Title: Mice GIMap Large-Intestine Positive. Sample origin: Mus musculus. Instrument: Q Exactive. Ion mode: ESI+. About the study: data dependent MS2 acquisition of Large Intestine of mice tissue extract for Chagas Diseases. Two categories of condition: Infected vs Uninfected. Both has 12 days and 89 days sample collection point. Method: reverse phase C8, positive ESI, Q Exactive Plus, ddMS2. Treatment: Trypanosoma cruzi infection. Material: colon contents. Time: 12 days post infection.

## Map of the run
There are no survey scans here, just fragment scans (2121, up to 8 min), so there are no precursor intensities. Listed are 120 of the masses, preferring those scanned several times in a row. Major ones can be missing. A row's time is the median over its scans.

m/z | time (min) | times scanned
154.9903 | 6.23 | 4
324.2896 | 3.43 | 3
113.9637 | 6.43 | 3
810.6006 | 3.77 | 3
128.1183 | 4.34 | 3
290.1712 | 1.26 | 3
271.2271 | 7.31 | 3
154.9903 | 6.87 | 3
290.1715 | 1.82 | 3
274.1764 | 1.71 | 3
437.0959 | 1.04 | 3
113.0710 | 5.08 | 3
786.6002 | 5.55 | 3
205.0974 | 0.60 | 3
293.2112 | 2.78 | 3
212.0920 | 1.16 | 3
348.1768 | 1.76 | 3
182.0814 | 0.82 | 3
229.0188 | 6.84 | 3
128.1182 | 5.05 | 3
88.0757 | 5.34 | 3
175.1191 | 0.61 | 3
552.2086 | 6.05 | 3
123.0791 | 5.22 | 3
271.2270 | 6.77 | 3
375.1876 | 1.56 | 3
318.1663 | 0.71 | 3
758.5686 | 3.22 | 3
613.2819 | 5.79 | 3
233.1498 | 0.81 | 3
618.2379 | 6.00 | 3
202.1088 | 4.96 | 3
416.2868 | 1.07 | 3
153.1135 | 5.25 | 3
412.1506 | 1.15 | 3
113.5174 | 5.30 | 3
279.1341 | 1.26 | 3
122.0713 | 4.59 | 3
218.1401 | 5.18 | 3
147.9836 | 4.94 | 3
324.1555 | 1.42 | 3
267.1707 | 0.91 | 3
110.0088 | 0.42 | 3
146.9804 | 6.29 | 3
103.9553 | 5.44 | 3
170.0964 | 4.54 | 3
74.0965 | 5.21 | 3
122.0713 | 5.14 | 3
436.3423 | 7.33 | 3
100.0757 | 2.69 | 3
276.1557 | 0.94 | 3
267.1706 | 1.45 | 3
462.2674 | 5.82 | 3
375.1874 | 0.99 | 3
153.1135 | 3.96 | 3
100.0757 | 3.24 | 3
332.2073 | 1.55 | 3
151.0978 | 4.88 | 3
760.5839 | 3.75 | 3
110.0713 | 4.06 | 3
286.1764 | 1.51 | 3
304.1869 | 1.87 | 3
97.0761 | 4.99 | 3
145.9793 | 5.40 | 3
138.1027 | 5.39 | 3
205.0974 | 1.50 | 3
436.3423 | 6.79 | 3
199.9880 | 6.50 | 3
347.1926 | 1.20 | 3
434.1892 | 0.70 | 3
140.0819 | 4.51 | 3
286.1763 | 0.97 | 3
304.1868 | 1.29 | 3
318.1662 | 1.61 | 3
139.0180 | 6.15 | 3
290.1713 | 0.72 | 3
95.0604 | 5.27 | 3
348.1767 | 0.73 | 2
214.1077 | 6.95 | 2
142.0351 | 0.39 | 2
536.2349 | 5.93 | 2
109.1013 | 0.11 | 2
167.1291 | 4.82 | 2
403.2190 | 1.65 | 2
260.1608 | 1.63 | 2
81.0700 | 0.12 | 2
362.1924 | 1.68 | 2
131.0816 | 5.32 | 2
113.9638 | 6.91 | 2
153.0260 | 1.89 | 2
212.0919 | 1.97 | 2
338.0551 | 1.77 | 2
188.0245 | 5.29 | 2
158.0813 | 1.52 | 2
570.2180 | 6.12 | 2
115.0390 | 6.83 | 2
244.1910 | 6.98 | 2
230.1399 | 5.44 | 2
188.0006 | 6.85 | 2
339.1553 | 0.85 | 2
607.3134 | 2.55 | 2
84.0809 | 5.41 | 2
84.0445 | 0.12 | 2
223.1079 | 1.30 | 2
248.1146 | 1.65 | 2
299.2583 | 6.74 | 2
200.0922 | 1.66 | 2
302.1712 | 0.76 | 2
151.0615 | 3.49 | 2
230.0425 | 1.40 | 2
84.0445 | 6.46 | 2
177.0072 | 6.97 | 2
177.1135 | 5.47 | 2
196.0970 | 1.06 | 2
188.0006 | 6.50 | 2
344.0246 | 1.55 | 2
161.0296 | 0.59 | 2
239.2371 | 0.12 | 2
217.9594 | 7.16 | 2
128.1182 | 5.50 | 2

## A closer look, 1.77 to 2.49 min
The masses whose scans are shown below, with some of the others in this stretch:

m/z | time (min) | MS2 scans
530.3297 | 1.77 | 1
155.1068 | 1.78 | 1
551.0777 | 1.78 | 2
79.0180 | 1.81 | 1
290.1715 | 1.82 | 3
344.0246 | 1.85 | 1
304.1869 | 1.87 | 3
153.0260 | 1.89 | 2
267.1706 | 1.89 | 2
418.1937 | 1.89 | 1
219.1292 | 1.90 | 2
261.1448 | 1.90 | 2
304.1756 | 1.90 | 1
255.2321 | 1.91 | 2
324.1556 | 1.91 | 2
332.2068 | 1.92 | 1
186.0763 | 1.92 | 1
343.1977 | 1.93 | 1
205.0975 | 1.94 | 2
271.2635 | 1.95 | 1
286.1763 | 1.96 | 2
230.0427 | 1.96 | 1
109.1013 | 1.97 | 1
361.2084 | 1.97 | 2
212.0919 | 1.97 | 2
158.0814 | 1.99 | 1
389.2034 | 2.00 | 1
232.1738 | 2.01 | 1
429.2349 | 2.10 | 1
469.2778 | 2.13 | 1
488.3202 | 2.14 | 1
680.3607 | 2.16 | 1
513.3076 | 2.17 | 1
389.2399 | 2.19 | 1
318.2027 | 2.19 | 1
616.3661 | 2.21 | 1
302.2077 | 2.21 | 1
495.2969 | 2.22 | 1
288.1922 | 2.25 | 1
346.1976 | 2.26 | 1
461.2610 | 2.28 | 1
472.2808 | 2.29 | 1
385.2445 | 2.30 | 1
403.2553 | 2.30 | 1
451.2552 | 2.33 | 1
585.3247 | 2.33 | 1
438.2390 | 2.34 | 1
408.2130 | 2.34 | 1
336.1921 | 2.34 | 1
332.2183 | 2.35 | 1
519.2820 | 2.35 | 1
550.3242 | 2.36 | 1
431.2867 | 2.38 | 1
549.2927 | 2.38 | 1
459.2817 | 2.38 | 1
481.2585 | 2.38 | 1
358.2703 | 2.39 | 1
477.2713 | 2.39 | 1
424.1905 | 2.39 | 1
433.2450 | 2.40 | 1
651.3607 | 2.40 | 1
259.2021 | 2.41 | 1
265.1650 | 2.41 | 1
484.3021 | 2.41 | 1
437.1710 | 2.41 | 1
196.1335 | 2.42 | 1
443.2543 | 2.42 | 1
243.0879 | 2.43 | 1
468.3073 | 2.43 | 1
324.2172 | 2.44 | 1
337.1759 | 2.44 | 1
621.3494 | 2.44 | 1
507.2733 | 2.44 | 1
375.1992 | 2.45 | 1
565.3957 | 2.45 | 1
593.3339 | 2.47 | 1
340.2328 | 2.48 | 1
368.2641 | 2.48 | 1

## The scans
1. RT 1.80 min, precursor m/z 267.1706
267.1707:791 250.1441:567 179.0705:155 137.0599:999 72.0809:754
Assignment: [M+H]+ of C14H22N2O3, probably COc1cc(CCC(=O)NCCCCN)ccc1O. Confidence 0.77.
Structure candidates for C14H22N2O3 [M+H]+, most likely first: 0.77 COc1cc(CCC(=O)NCCCCN)ccc1O; 0.23 none of these
Annotated peaks: 267.1707 precursor; 250.1441 C14H20NO3+ loss of NH3; 179.0705 C10H11O3+ (piece *C(=O)CCc1ccc(O)c(OC)c1); 137.0599 C8H9O2+ (piece *Cc1ccc(O)c(OC)c1); 72.0809 C4H10N+ (piece *CCCCN)

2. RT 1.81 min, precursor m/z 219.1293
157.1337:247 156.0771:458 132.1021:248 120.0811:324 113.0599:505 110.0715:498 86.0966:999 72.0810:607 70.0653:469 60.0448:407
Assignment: Fragments with one fitting formula: 157.1337 C8H17N2O+, 86.0966 C5H12N+, 72.0810 C4H10N+, 70.0653 C4H8N+, 60.0448 C2H6NO+.

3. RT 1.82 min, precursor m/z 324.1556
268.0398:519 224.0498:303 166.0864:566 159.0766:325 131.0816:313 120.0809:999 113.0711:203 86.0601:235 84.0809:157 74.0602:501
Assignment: Tentatively Gly-Thr-Phe, CC(O)C(NC(=O)CN)C(=O)NC(Cc1ccccc1)C(=O)O or a related isomer (C15H21N3O5, [M+H]+). Confidence 0.59.
Annotated peaks: 166.0864 C9H12NO2+; 159.0766 C6H11N2O3+; 131.0816 C5H11N2O2+; 120.0809 C8H10N+; 113.0711 C5H9N2O+; 86.0601 C4H8NO+; 84.0809 C5H10N+; 74.0602 C3H8NO+

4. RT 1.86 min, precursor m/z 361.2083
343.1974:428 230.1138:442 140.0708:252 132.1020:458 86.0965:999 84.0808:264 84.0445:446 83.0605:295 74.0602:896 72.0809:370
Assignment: Tentatively Gln-Thr-Leu, CC(C)CC(NC(=O)C(NC(=O)C(N)CCC(N)=O)C(C)O)C(=O)O or a related isomer (C15H28N4O6, [M+H]+). Confidence 0.51.
Structure candidates for C15H28N4O6 [M+H]+, most likely first: 0.30 Gln-Thr-Leu, CC(C)CC(NC(=O)C(NC(=O)C(N)CCC(N)=O)C(C)O)C(=O)O; 0.11 Gln-Thr-Ile, CCC(C)C(NC(=O)C(NC(=O)C(N)CCC(N)=O)C(C)O)C(=O)O; 0.59 none of these
Annotated peaks: 343.1974 C15H27N4O5+ loss of H2O; 230.1138 C9H16N3O4+; 140.0708 C7H10NO2+; 132.1020 C6H14NO2+; 86.0965 C5H12N+; 84.0808 C5H10N+; 84.0445 C4H6NO+; 83.0605 C4H7N2+; 74.0602 C3H8NO+; 72.0809 C4H10N+

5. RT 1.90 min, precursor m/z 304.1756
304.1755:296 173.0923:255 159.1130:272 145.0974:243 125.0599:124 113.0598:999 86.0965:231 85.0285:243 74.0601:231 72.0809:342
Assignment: Tentative composition C14H26NO6+. Confidence 0.90.
Annotated peaks: 304.1755 precursor; 125.0599 C7H9O2+; 113.0598 C6H9O2+; 85.0285 C4H5O2+

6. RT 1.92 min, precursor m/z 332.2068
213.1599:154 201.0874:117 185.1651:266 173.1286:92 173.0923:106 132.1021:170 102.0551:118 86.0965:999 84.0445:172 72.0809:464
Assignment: Likely formula C16H29NO6 ([M+H]+, ion C16H30NO6+). A better scan would help confirm this. Confidence 0.76.
Structure candidates for C16H29NO6 [M+H]+, most likely first: 0.12 3-hydroxyundecanoyl glutamic acid, CCCCCCCCC(O)CC(=O)NC(CCC(=O)O)C(=O)O (in silico); 0.88 none of these
Annotated peaks: 132.1021 C6H14NO2+; 102.0551 C4H8NO2+; 86.0965 C5H12N+; 84.0445 C4H6NO+; 72.0809 C4H10N+

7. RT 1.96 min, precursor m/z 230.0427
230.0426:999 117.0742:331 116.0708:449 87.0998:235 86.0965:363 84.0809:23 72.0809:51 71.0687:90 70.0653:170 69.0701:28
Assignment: Composition C10H9NNaO4+; not identified further. This ion alone may not settle the call. Some main peaks are unassigned, so the spectrum may be mixed.

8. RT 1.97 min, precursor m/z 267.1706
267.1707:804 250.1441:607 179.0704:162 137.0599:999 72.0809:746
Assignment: [M+H]+ of C14H22N2O3, probably COc1cc(CCC(=O)NCCCCN)ccc1O. Confidence 0.77.
Structure candidates for C14H22N2O3 [M+H]+, most likely first: 0.77 COc1cc(CCC(=O)NCCCCN)ccc1O; 0.23 none of these
Annotated peaks: 267.1707 precursor; 250.1441 C14H20NO3+ loss of NH3; 179.0704 C10H11O3+ (piece *C(=O)CCc1ccc(O)c(OC)c1); 137.0599 C8H9O2+ (piece *Cc1ccc(O)c(OC)c1); 72.0809 C4H10N+ (piece *CCCCN)

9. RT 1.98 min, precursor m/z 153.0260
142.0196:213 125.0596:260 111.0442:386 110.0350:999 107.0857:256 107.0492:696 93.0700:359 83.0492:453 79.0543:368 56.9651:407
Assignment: Fragments with one fitting formula: 107.0492 C7H7O+, 79.0543 C6H7+.

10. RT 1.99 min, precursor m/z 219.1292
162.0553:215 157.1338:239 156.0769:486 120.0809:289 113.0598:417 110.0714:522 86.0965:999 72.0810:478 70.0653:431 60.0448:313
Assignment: Fragments with one fitting formula: 157.1338 C8H17N2O+, 86.0965 C5H12N+, 72.0810 C4H10N+, 70.0653 C4H8N+, 60.0448 C2H6NO+.

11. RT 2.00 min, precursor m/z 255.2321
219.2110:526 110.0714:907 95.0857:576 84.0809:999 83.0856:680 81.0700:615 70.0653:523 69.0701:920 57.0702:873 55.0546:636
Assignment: Losses from the precursor: 2 H2O to 219.2110. Fragments with one fitting formula: 95.0857 C7H11+, 83.0856 C6H11+, 81.0700 C6H9+, 69.0701 C5H9+, 57.0702 C4H9+, 55.0546 C4H7+.

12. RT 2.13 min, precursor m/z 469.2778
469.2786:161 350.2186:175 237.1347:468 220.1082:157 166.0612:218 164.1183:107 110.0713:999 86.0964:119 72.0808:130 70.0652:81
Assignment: Likely formula C21H36N6O6 ([M+H]+, ion C21H37N6O6+). Confidence 0.99. Likely class: Polypeptides.
Structure candidates for C21H36N6O6 [M+H]+, most likely first: 0.15 CCC(C)C(NC(=O)C(Cc1cnc[nH]1)NC(=O)C(N)C(C)C)C(=O)NC(C(=O)O)C(C)O (in silico); 0.05 CC(C)CC(NC(=O)C(Cc1cnc[nH]1)NC(=O)C(N)C(C)C)C(=O)NC(C(=O)O)C(C)O (in silico); 0.80 none of these
Annotated peaks: 469.2786 precursor; 350.2186 C17H28N5O3+; 237.1347 C11H17N4O2+; 220.1082 C11H14N3O2+; 166.0612 C7H8N3O2+; 164.1183 C9H14N3+; 110.0713 C5H8N3+; 86.0964 C5H12N+; 72.0808 C4H10N+; 70.0652 C4H8N+

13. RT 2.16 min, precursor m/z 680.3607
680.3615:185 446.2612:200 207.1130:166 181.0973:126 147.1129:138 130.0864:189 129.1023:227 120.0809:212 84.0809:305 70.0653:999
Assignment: Likely formula C31H49N7O10 ([M+H]+, ion C31H50N7O10+). Confidence 0.97.
Structure candidates for C31H49N7O10 [M+H]+, most likely first: 0.19 CC(O)C(NC(=O)C(NC(=O)C1CCCN1C(=O)C(Cc1ccccc1)NC(=O)C(N)CO)C(C)O)C(=O)NC(CCCCN)C(=O)O (in silico); 0.81 none of these
Annotated peaks: 680.3615 precursor; 446.2612 C19H36N5O7+; 207.1130 C11H15N2O2+; 181.0973 C9H13N2O2+; 147.1129 C6H15N2O2+; 130.0864 C6H12NO2+; 129.1023 C6H13N2O+; 120.0809 C8H10N+; 84.0809 C5H10N+; 70.0653 C4H8N+

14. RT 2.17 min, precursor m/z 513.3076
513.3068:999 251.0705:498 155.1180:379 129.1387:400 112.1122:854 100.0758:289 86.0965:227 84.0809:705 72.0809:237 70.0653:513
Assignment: Tentative composition C28H41N4O5+. This ion alone may not settle the call. Confidence 0.60.
Annotated peaks: 513.3068 precursor; 251.0705 C16H11O3+; 155.1180 C8H15N2O+; 129.1387 C7H17N2+; 112.1122 C7H14N+; 100.0758 C5H10NO+; 86.0965 C5H12N+; 84.0809 C5H10N+; 72.0809 C4H10N+; 70.0653 C4H8N+

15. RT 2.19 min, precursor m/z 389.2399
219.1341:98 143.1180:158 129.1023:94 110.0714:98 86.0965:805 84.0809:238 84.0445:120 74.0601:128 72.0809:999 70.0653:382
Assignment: Likely formula C17H32N4O6 ([M+H]+, ion C17H33N4O6+). Confidence 0.94. Likely class: Polypeptides.
Annotated peaks: 219.1341 C9H19N2O4+; 143.1180 C7H15N2O+; 129.1023 C6H13N2O+; 110.0714 C5H8N3+; 86.0965 C5H12N+; 84.0809 C5H10N+; 84.0445 C4H6NO+; 74.0601 C3H8NO+; 72.0809 C4H10N+; 70.0653 C4H8N+

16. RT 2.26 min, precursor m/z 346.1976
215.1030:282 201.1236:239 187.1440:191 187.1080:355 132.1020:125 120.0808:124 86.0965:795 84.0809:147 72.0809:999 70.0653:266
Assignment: Likely formula C15H27N3O6 ([M+H]+, ion C15H28N3O6+). Confidence 0.97.
Structure candidates for C15H27N3O6 [M+H]+, most likely first: 0.09 Val-Asp-Ile, CCC(C)C(NC(=O)C(CC(=O)O)NC(=O)C(N)C(C)C)C(=O)O; 0.07 Val-Asp-Leu, CC(C)CC(NC(=O)C(CC(=O)O)NC(=O)C(N)C(C)C)C(=O)O; 0.84 none of these
Annotated peaks: 215.1030 C9H15N2O4+; 201.1236 C9H17N2O3+; 187.1440 C9H19N2O2+; 187.1080 C8H15N2O3+; 132.1020 C6H14NO2+; 120.0808 C8H10N+; 86.0965 C5H12N+; 84.0809 C5H10N+; 72.0809 C4H10N+; 70.0653 C4H8N+

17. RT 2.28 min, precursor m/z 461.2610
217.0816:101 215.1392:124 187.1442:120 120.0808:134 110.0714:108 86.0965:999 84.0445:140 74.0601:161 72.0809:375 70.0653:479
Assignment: Likely formula C20H36N4O8 ([M+H]+, ion C20H37N4O8+). Confidence 0.94.
Annotated peaks: 217.0816 C8H13N2O5+; 215.1392 C10H19N2O3+; 187.1442 C9H19N2O2+; 120.0808 C8H10N+; 110.0714 C5H8N3+; 86.0965 C5H12N+; 84.0445 C4H6NO+; 74.0601 C3H8NO+; 72.0809 C4H10N+; 70.0653 C4H8N+

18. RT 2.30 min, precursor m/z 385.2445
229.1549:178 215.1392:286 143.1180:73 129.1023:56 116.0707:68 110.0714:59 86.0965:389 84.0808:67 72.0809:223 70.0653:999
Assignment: Likely formula C18H32N4O5 ([M+H]+, ion C18H33N4O5+). Confidence 0.97.
Annotated peaks: 229.1549 C11H21N2O3+; 215.1392 C10H19N2O3+; 143.1180 C7H15N2O+; 129.1023 C6H13N2O+; 116.0707 C5H10NO2+; 110.0714 C5H8N3+; 86.0965 C5H12N+; 84.0808 C5H10N+; 72.0809 C4H10N+; 70.0653 C4H8N+

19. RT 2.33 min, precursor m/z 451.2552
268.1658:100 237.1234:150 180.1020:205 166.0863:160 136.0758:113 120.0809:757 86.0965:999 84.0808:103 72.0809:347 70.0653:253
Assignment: Composition C22H35N4O6+; not identified further. This ion alone may not settle the call. Confidence 0.91.
Annotated peaks: 268.1658 C13H22N3O3+; 237.1234 C12H17N2O3+; 180.1020 C10H14NO2+; 166.0863 C9H12NO2+; 136.0758 C8H10NO+; 120.0809 C8H10N+; 86.0965 C5H12N+; 84.0808 C5H10N+; 72.0809 C4H10N+; 70.0653 C4H8N+

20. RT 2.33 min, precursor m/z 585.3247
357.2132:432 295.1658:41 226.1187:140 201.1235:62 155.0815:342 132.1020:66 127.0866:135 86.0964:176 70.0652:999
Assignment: Likely formula C26H44N6O9 ([M+H]+, ion C26H45N6O9+). Confidence 0.90.
Annotated peaks: 226.1187 C10H16N3O3+; 201.1235 C9H17N2O3+; 155.0815 C7H11N2O2+; 132.1020 C6H14NO2+; 127.0866 C6H11N2O+; 86.0964 C5H12N+; 70.0652 C4H8N+

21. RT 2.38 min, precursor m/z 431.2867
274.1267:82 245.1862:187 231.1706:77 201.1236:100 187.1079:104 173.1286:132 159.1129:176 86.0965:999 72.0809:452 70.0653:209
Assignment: Likely formula C20H38N4O6 ([M+H]+, ion C20H39N4O6+). Confidence 0.96.
Annotated peaks: 245.1862 C12H25N2O3+; 231.1706 C11H23N2O3+; 201.1236 C9H17N2O3+; 187.1079 C8H15N2O3+; 173.1286 C8H17N2O2+; 159.1129 C7H15N2O2+; 86.0965 C5H12N+; 72.0809 C4H10N+; 70.0653 C4H8N+

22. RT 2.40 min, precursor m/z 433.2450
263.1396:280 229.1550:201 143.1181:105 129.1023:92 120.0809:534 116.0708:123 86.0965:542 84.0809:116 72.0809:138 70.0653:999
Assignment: Likely formula C22H32N4O5 ([M+H]+, ion C22H33N4O5+). Confidence 0.98.
Structure candidates for C22H32N4O5 [M+H]+, most likely first: 0.08 CCC(C)C(NC(=O)CN)C(=O)N1CCCC1C(=O)NC(Cc1ccccc1)C(=O)O (in silico); 0.03 CCC(C)C(N)C(=O)NCC(=O)N1CCCC1C(=O)NC(Cc1ccccc1)C(=O)O (in silico); 0.89 none of these
Annotated peaks: 263.1396 C14H19N2O3+; 229.1550 C11H21N2O3+; 143.1181 C7H15N2O+; 129.1023 C6H13N2O+; 120.0809 C8H10N+; 116.0708 C5H10NO2+; 86.0965 C5H12N+; 84.0809 C5H10N+; 72.0809 C4H10N+; 70.0653 C4H8N+

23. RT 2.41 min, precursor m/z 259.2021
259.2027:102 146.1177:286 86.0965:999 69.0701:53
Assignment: Likely formula C13H26N2O3 ([M+H]+, ion C13H27N2O3+). Confidence 0.98.
Annotated peaks: 259.2027 precursor; 146.1177 C7H16NO2+; 86.0965 C5H12N+; 69.0701 C5H9+

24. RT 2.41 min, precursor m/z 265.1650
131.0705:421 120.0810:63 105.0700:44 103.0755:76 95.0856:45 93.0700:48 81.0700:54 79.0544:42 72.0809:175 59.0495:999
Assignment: Likely formula C12H24O6 ([M+H]+, ion C12H25O6+). Confidence 0.84.
Annotated peaks: 131.0705 C6H11O3+; 105.0700 C8H9+; 103.0755 C5H11O2+; 95.0856 C7H11+; 93.0700 C7H9+; 81.0700 C6H9+; 79.0544 C6H7+; 59.0495 C3H7O+

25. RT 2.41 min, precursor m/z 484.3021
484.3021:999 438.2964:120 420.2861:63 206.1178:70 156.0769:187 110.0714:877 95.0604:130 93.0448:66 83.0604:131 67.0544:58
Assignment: Likely formula C24H41N3O7 ([M+H]+, ion C24H42N3O7+). A better scan would help confirm this. Confidence 0.77.
Annotated peaks: 484.3021 precursor; 438.2964 C23H40N3O5+ loss of CH2O2; 420.2861 C23H38N3O4+ loss of CH2O2 + H2O; 206.1178 C12H16NO2+; 156.0769 C6H10N3O2+; 110.0714 C5H8N3+; 95.0604 C5H7N2+; 93.0448 C5H5N2+; 83.0604 C4H7N2+; 67.0544 C5H7+

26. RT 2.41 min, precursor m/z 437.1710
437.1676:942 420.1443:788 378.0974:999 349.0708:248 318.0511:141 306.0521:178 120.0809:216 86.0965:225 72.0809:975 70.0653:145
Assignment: Losses from the precursor: NH3 to 420.1443, C3H9N to 378.0974. Candidate ion formulas, none certain: C24H25N2O6+, score 0.84; C16H29N4O8S+, score 0.13. If C24H25N2O6+: peaks explained: 420.1443 C24H22NO6+, 378.0974 C21H16NO6+, 349.0708 C20H13O6+, 120.0809 C8H10N+, 86.0965 C5H12N+, 72.0809 C4H10N+, 70.0653 C4H8N+.

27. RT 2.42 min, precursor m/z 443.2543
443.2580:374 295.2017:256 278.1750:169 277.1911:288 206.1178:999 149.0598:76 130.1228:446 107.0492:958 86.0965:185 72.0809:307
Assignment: Likely formula C25H34N2O5 ([M+H]+, ion C25H35N2O5+). A better scan would help confirm this. Confidence 0.76.
Structure candidates for C25H34N2O5 [M+H]+, most likely first: 0.13 O=C(CCc1ccc(O)cc1)NCCCN(CCCCO)C(=O)CCc1ccc(O)cc1 (in silico); 0.87 none of these
Annotated peaks: 443.2580 precursor; 295.2017 C16H27N2O3+; 278.1750 C16H24NO3+; 277.1911 C16H25N2O2+; 206.1178 C12H16NO2+; 149.0598 C9H9O2+; 130.1228 C7H16NO+; 107.0492 C7H7O+; 86.0965 C5H12N+; 72.0809 C4H10N+

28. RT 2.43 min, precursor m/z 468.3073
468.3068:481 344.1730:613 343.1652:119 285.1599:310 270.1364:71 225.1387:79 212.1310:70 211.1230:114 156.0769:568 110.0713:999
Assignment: Tentative composition C24H42N3O6+. A better scan would help confirm this. Confidence 0.74.
Annotated peaks: 468.3068 precursor; 225.1387 C15H17N2+; 211.1230 C14H15N2+; 156.0769 C6H10N3O2+; 110.0713 C5H8N3+

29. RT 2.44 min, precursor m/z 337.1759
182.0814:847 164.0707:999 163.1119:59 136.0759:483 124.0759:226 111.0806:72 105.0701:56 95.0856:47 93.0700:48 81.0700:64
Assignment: Composition C17H25N2O5+; not identified further. This ion alone may not settle the call. Confidence 0.96.
Annotated peaks: 182.0814 C9H12NO3+; 164.0707 C9H10NO2+; 163.1119 C11H15O+; 136.0759 C8H10NO+; 124.0759 C7H10NO+; 111.0806 C7H11O+; 105.0701 C8H9+; 95.0856 C7H11+; 93.0700 C7H9+; 81.0700 C6H9+

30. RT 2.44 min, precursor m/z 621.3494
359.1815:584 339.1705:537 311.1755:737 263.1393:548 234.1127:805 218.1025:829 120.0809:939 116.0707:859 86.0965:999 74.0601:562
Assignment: Possibly a dimer of the ion at 311.1755. Fragments with one fitting formula: 120.0809 C8H10N+, 116.0707 C5H10NO2+, 86.0965 C5H12N+, 74.0601 C3H8NO+. Candidate ion formulas, none certain: C31H49N4O9+, score 0.32.

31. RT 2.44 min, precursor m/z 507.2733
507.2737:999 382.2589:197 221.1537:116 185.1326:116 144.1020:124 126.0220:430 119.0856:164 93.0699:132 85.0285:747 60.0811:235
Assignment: Likely formula C23H42N2O8S ([M+H]+, ion C23H43N2O8S+). Confidence 0.76.
Structure candidates for C23H42N2O8S [M+H]+, most likely first: 0.11 C[N+](C)(C)CC(CC(=O)[O-])OC(=O)CCCCCCCC=CCCCC(=O)NCCS(=O)(=O)O (in silico); 0.89 none of these
Annotated peaks: 507.2737 precursor; 382.2589 C21H36NO5+; 221.1537 C14H21O2+; 185.1326 C14H17+; 144.1020 C7H14NO2+; 126.0220 C2H8NO3S+; 119.0856 C9H11+; 93.0699 C7H9+; 85.0285 C4H5O2+; 60.0811 C3H10N+

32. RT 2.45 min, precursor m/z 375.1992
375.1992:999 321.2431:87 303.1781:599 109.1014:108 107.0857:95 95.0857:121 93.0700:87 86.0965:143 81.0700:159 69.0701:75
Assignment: Fragments with one fitting formula: 109.1014 C8H13+, 107.0857 C8H11+, 95.0857 C7H11+, 93.0700 C7H9+, 86.0965 C5H12N+, 81.0700 C6H9+, 69.0701 C5H9+.

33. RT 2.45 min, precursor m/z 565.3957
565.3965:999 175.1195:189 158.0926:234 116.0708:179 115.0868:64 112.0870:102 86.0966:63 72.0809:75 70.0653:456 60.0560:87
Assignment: Tentative: Arg-CA (C30H52N4O6, [M+H]+), CC(CCC(=O)NC(CCCN=C(N)N)C(=O)O)C1CCC2C3C(O)CC4CC(O)CCC4(C)C3CC(O)C12C, or a close isomer.
Annotated peaks: 565.3965 precursor; 175.1195 C6H15N4O2+; 158.0926 C6H12N3O2+; 116.0708 C5H10NO2+; 115.0868 C5H11N2O+; 112.0870 C5H10N3+; 72.0809 C4H10N+; 70.0653 C4H8N+

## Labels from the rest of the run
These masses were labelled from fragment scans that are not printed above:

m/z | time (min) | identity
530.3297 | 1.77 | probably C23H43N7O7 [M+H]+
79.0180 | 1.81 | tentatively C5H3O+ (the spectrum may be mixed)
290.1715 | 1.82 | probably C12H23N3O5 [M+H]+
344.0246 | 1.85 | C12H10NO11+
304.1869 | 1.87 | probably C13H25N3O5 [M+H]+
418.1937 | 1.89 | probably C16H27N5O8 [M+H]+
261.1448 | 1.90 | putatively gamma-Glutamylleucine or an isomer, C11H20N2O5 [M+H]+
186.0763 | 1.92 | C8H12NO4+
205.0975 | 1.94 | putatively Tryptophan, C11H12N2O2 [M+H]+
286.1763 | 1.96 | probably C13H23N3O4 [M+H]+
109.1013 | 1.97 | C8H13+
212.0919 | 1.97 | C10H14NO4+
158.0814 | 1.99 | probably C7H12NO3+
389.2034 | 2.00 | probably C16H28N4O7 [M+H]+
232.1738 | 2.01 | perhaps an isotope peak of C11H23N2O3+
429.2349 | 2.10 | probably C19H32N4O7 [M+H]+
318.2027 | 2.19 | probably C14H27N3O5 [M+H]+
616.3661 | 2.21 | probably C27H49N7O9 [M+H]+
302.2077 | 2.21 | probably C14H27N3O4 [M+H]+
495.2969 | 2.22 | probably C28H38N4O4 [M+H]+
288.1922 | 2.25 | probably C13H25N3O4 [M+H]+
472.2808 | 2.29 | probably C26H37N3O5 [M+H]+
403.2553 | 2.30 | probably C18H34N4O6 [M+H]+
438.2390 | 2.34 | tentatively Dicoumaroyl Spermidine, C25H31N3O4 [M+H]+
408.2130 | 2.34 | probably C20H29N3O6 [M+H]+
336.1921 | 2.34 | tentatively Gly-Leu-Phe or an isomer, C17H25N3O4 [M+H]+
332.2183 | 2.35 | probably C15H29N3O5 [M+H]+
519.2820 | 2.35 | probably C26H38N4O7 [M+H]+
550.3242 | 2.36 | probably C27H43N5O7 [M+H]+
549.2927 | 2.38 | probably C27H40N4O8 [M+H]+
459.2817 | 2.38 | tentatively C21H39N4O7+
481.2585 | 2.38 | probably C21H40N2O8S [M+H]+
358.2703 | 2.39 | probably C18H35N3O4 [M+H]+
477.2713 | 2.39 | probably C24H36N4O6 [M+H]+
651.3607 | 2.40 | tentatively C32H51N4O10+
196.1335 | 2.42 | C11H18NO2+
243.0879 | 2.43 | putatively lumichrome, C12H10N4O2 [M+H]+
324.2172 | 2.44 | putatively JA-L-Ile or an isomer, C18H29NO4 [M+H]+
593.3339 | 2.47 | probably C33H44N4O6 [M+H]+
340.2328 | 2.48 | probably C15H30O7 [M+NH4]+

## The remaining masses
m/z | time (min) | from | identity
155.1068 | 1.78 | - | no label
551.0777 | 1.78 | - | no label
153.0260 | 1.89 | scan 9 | no label
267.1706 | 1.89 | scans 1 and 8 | likely COc1cc(CCC(=O)NCCCCN)ccc1O, C14H22N2O3 [M+H]+
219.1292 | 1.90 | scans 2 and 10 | no label
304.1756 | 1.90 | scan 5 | tentatively C14H26NO6+
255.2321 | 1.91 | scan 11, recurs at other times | no label (perhaps background, or a peak's tail)
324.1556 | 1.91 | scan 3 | tentatively Gly-Thr-Phe or an isomer, C15H21N3O5 [M+H]+
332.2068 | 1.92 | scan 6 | probably C16H29NO6 [M+H]+
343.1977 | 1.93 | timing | probably [M+H-H2O]+ of the molecule that gives 361.2084 (tentatively Gln-Thr-Leu or an isomer)
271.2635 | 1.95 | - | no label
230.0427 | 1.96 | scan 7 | probably C10H9NNaO4+ (the spectrum may be mixed)
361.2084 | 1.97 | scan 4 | tentatively Gln-Thr-Leu or an isomer, C15H28N4O6 [M+H]+
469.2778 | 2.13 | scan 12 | probably C21H36N6O6 [M+H]+
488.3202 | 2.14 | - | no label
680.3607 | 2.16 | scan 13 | probably C31H49N7O10 [M+H]+
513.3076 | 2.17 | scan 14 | tentatively C28H41N4O5+
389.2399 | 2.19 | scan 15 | probably C17H32N4O6 [M+H]+
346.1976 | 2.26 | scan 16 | probably C15H27N3O6 [M+H]+
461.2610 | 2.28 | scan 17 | probably C20H36N4O8 [M+H]+
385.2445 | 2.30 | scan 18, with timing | probably [M+H-H2O]+ of the molecule that gives 403.2553 (C18H34N4O6)
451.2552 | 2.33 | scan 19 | probably C22H35N4O6+
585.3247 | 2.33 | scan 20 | probably C26H44N6O9 [M+H]+
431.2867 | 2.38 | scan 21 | probably C20H38N4O6 [M+H]+
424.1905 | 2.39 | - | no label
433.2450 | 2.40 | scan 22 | probably C22H32N4O5 [M+H]+
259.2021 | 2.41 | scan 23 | probably C13H26N2O3 [M+H]+
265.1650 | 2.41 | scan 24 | probably C12H24O6 [M+H]+
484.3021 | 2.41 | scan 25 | probably C24H41N3O7 [M+H]+
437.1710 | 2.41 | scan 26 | no label
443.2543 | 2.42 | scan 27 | probably C25H34N2O5 [M+H]+
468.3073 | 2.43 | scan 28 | tentatively C24H42N3O6+
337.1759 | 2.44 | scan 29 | probably C17H25N2O5+
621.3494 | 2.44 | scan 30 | no label
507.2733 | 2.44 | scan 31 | probably C23H42N2O8S [M+H]+
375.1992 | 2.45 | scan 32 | no label
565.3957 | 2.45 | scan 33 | tentatively Arg-CA or an isomer, C30H52N4O6 [M+H]+
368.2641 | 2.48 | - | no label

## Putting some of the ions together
- At 1.97 min, 2 masses probably come from one molecule, tentatively Gln-Thr-Leu or an isomer (C15H28N4O6): 361.2084 [M+H]+ and 343.1977 [M+H-H2O]+.
- At 2.30 min, 2 masses probably come from one molecule, C18H34N4O6: 403.2553 [M+H]+ and 385.2445 [M+H-H2O]+.